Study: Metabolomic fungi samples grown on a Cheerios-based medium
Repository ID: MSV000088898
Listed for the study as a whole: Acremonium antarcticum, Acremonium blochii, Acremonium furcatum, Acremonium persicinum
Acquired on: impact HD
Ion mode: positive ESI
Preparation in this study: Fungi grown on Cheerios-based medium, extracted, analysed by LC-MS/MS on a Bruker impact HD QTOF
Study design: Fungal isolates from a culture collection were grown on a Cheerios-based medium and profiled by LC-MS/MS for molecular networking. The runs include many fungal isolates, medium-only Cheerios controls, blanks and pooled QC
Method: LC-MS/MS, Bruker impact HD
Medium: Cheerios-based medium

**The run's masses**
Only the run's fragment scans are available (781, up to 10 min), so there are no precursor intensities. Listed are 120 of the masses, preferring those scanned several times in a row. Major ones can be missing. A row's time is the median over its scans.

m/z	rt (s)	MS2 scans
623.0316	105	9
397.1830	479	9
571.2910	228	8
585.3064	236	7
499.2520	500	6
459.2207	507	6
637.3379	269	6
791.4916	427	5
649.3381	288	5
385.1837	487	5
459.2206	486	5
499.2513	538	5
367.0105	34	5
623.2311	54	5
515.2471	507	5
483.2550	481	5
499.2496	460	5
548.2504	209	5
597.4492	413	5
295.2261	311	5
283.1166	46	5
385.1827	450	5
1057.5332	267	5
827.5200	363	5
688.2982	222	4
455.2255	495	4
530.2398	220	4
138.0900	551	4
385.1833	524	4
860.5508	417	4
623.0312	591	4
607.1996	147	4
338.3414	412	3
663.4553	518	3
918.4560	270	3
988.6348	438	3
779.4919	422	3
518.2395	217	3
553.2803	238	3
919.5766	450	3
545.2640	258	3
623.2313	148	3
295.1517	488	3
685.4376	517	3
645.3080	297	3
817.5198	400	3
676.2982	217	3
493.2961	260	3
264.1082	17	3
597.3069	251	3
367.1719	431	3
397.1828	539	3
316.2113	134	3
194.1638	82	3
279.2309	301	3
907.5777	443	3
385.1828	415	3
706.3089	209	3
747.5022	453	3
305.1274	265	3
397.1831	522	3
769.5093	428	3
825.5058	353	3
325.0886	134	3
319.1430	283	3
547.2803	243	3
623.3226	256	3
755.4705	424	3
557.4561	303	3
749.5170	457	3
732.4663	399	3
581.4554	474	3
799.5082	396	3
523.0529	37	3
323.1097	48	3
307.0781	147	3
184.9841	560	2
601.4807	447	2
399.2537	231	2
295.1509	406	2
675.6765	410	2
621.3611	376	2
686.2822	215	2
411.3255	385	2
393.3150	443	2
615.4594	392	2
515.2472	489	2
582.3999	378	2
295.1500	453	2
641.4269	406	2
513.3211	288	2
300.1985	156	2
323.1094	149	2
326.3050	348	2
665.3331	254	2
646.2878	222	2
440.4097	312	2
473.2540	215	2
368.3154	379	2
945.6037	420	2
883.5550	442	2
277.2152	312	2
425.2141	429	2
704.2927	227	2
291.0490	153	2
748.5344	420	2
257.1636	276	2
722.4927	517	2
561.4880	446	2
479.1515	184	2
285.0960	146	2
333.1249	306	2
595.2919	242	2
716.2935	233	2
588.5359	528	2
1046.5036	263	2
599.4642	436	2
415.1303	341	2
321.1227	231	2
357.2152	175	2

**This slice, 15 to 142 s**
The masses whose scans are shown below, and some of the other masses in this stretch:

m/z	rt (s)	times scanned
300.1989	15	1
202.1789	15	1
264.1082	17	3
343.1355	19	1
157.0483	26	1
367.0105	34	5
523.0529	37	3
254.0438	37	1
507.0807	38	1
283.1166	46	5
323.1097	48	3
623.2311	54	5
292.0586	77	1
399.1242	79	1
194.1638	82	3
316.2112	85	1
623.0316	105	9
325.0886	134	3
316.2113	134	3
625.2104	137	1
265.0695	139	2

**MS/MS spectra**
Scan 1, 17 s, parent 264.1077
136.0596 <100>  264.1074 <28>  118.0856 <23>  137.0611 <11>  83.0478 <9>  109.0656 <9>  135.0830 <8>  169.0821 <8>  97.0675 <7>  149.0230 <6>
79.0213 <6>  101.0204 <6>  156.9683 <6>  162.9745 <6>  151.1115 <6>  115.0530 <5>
Fragments with one fitting formula: 118.0856 C5H12NO2+, 115.0530 C9H7+. Tentative formulas, best first: C10H18NO7+, score 0.38.

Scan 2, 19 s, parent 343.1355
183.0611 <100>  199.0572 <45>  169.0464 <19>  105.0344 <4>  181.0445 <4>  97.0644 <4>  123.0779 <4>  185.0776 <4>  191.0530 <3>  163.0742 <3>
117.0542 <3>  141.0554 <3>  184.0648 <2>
Tentative composition C14H24NaO8+. (p = 0.75).
Peaks:
m/z 199.0572 C9H11O5+
m/z 183.0611 C7H12NaO4+
m/z 181.0445 C7H10NaO4+
m/z 169.0464 C6H10NaO4+
m/z 97.0644 C6H9O+

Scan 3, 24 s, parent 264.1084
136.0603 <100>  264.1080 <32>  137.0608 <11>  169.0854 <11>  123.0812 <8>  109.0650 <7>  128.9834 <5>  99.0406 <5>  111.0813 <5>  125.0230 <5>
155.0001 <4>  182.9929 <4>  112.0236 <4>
C11H14N5O3+; most likely C11H13N5O3 as [M+H]+. No structure assigned. This scan alone may not settle the call. (p = 0.90).
Peaks:
m/z 264.1080 C11H14N5O3+ precursor
m/z 136.0603 C5H6N5+
m/z 125.0230 C6H5O3+
Possible structures for C11H13N5O3 [M+H]+ (probability):
Neplanocin A, Nc1ncnc2c1ncn2C1C=C(CO)C(O)C1O: 0.34
Nc1ncnc2c1ncn2C1C(O)C=C(CO)C1O: 0.03
not listed: 0.63

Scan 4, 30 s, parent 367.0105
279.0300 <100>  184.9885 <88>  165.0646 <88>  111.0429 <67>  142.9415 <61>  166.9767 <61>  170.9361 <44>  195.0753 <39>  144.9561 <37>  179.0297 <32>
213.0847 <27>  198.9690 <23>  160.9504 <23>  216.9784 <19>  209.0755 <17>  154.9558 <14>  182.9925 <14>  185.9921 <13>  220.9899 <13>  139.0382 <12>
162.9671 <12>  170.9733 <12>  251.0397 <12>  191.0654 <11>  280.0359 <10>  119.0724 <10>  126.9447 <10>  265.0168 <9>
Fragments with one fitting formula: 139.0382 C7H7O3+.

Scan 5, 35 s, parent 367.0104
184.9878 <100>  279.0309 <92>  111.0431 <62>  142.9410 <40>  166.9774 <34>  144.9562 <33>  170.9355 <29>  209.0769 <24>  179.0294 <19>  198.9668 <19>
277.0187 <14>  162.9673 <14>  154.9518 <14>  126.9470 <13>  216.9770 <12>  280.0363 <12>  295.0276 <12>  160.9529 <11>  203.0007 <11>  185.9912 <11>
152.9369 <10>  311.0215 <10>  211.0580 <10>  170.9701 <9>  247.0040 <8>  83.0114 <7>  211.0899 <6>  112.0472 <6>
Fragments with one fitting formula: 111.0431 C6H7O2+, 83.0114 C4H3O2+.

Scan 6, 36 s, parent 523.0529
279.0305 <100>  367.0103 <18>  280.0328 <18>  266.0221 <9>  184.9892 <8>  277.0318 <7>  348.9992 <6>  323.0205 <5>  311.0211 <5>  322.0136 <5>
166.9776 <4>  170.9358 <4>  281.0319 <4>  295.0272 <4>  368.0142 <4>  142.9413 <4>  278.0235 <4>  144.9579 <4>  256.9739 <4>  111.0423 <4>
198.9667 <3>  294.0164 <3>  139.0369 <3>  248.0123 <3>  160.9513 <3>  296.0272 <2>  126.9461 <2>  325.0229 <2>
Tentative formulas, best first: C22H19O13S+, score 0.34.

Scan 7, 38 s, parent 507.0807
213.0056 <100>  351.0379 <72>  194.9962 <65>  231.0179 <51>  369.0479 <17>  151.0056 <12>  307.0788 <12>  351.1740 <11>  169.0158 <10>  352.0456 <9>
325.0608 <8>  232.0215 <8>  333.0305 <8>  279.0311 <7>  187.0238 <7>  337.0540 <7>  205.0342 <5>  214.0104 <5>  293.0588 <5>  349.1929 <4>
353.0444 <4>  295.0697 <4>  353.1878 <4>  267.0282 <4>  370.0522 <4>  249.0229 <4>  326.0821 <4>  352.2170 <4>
Tentative formulas, best first: C20H19N4O10S+, score 0.15.

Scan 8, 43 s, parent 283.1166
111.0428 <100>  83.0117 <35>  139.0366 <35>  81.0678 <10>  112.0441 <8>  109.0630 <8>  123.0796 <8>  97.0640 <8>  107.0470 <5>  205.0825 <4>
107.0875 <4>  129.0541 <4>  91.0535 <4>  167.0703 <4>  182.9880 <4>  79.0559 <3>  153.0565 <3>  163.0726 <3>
C14H19O6+; most likely C14H18O6 as [M+H]+. No structure assigned. (p = 0.90).
Peaks:
m/z 123.0796 C8H11O+
m/z 111.0428 C6H7O2+
m/z 109.0630 C7H9O+
m/z 97.0640 C6H9O+
m/z 83.0117 C4H3O2+

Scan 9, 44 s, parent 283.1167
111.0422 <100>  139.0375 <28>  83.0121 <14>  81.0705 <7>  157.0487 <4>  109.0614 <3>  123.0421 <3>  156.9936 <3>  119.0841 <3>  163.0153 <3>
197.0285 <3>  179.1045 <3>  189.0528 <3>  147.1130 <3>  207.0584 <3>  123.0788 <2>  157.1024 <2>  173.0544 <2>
C14H19O6+; most likely C14H18O6 as [M+H]+. No structure assigned. (p = 0.90).
Peaks:
m/z 157.0487 C7H9O4+
m/z 139.0375 C7H7O3+
m/z 111.0422 C6H7O2+
m/z 83.0121 C4H3O2+

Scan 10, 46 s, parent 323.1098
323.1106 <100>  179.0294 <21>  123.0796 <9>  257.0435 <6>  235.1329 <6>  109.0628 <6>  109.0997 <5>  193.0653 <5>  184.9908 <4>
Fragments with one fitting formula: 123.0796 C8H11O+, 109.0997 C8H13+.

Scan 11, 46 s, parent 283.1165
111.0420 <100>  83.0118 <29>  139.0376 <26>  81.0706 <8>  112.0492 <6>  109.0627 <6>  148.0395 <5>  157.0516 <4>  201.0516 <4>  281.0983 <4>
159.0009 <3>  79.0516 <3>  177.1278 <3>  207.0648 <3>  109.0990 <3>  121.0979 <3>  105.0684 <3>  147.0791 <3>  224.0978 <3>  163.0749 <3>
Composition C14H19O6+; not identified further. This scan alone may not settle the call. Some main peaks are unassigned, so the spectrum may be mixed.

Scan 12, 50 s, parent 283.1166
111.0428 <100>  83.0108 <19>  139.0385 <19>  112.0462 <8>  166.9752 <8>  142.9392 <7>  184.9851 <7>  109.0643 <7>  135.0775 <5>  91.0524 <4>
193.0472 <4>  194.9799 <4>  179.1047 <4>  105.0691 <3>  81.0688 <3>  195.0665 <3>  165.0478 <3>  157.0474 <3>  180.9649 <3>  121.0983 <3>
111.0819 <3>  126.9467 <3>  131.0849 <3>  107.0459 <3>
Composition C14H19O6+; not identified further. This scan alone may not settle the call. (p = 0.94).
Peaks:
m/z 139.0385 C7H7O3+
m/z 111.0428 C6H7O2+
m/z 109.0643 C7H9O+
m/z 91.0524 C7H7+

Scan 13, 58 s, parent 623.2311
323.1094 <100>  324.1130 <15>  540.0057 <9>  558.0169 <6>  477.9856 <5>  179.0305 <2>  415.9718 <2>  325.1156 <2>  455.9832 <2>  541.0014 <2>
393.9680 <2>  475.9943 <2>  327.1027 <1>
Tentative formulas, best first: C28H40NaO14+, score 0.17.

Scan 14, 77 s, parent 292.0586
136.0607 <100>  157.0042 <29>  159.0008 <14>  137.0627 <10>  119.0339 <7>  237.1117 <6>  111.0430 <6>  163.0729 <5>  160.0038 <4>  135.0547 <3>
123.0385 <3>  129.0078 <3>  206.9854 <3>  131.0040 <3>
Tentative composition C12H11ClN5O2+. (p = 0.74).
Peaks:
m/z 157.0042 C7H6ClO2+
m/z 136.0607 C5H6N5+
m/z 119.0339 C5H3N4+

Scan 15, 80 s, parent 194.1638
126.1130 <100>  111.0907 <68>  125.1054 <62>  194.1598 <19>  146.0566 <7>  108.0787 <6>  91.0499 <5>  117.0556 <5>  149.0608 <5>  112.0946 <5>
Tentative composition C11H20N3+. The call may need more than this one scan. (p = 0.59).
Peaks:
m/z 125.1054 C7H13N2+ loss of C4H7N
m/z 111.0907 C6H11N2+ loss of C5H9N

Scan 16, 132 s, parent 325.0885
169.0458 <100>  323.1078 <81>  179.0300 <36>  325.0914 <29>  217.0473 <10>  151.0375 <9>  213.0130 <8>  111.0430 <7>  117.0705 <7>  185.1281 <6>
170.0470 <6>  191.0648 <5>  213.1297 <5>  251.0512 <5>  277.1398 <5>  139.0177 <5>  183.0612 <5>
C13H18NaO8+; most likely C13H18O8 as [M+Na]+. No structure assigned. (p = 0.72).
Peaks:
m/z 251.0512 C10H12NaO6+ loss of C3H6O2
m/z 217.0473 C12H9O4+
m/z 183.0612 C7H12NaO4+
m/z 179.0300 C7H8NaO4+
m/z 169.0458 C6H10NaO4+
m/z 151.0375 C8H7O3+
m/z 111.0430 C6H7O2+

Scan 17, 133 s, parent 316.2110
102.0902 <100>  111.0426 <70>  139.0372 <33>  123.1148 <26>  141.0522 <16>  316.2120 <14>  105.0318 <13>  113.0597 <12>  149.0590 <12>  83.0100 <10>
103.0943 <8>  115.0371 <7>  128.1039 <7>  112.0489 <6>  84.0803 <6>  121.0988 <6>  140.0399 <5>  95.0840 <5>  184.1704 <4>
Tentative composition C16H30NO5+. (p = 0.86).
Peaks:
m/z 316.2120 C16H30NO5+ precursor
m/z 149.0590 C9H9O2+
m/z 139.0372 C7H7O3+
m/z 123.1148 C9H15+
m/z 115.0371 C5H7O3+
m/z 111.0426 C6H7O2+
m/z 105.0318 C7H5O+
m/z 95.0840 C7H11+

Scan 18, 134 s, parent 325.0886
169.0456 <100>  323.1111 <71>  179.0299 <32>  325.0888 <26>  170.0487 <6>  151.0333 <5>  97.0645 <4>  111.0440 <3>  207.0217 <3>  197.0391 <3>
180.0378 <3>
C13H18NaO8+; most likely C13H18O8 as [M+Na]+. No structure assigned. (p = 0.73).
Peaks:
m/z 325.0888 C13H18NaO8+ precursor
m/z 179.0299 C7H8NaO4+
m/z 169.0456 C6H10NaO4+

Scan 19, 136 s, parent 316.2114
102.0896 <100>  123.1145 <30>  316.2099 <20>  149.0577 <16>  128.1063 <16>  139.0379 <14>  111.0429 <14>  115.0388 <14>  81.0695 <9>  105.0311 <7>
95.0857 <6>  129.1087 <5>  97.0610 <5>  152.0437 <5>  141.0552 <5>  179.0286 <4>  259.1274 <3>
C16H30NO5+; most likely C16H29NO5 as [M+H]+. No structure assigned. (p = 0.86). Class: Fatty Acyls.
Peaks:
m/z 316.2099 C16H30NO5+ precursor
m/z 149.0577 C9H9O2+
m/z 139.0379 C7H7O3+
m/z 128.1063 C7H14NO+
m/z 115.0388 C5H7O3+
m/z 111.0429 C6H7O2+
m/z 102.0896 C5H12NO+
m/z 81.0695 C6H9+
Possible structures for C16H29NO5 [M+H]+ (probability):
COC(=O)CCC(=O)OCCN1C(C)(C)CC(O)CC1(C)C: 0.21
COC(=O)CCC(=O)OC1CC(C)(C)N(CCO)C(C)(C)C1 (in silico): 0.06
not listed: 0.73

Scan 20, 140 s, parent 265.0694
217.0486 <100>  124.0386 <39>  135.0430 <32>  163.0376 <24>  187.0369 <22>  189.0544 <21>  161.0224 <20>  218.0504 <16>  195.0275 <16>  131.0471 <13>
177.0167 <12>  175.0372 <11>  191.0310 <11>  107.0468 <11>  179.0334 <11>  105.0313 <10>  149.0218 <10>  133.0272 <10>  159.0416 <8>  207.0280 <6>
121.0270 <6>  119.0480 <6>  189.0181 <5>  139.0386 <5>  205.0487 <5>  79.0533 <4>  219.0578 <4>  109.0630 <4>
C13H13O6+; most likely C13H12O6 as [M+H]+. No structure assigned. (p = 0.93).
Peaks:
m/z 217.0486 C12H9O4+ loss of CH4O2
m/z 205.0487 C11H9O4+ loss of C2H4O2
m/z 195.0275 C9H7O5+ loss of C4H6O
m/z 187.0369 C11H7O3+ loss of C2H6O3
m/z 177.0167 C9H5O4+ loss of C4H8O2
m/z 175.0372 C10H7O3+ loss of C3H6O3
m/z 163.0376 C9H7O3+
m/z 161.0224 C9H5O3+
m/z 159.0416 C10H7O2+
m/z 149.0218 C8H5O3+
m/z 139.0386 C7H7O3+
m/z 135.0430 C8H7O2+
m/z 133.0272 C8H5O2+
m/z 131.0471 C9H7O+
m/z 121.0270 C7H5O2+
m/z 119.0480 C8H7O+
m/z 79.0533 C6H7+

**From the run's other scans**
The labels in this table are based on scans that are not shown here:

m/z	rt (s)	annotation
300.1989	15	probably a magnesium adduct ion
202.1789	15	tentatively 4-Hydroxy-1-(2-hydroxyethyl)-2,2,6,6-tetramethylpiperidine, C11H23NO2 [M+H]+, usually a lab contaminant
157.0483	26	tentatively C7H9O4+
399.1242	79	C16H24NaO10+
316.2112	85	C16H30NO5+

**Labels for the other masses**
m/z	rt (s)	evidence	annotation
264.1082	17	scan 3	probably C11H13N5O3 [M+H]+
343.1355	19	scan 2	tentatively C14H24NaO8+
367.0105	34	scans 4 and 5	no label
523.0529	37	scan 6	no label
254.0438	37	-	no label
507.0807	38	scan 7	no label
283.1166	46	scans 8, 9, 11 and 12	probably C14H18O6 [M+H]+
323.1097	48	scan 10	no label
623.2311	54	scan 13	no label
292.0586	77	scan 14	tentatively C12H11ClN5O2+
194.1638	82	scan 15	tentatively C11H20N3+
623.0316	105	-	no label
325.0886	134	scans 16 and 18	probably C13H18O8 [M+Na]+
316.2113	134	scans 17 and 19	probably C16H29NO5 [M+H]+
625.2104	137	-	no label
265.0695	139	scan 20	probably C13H12O6 [M+H]+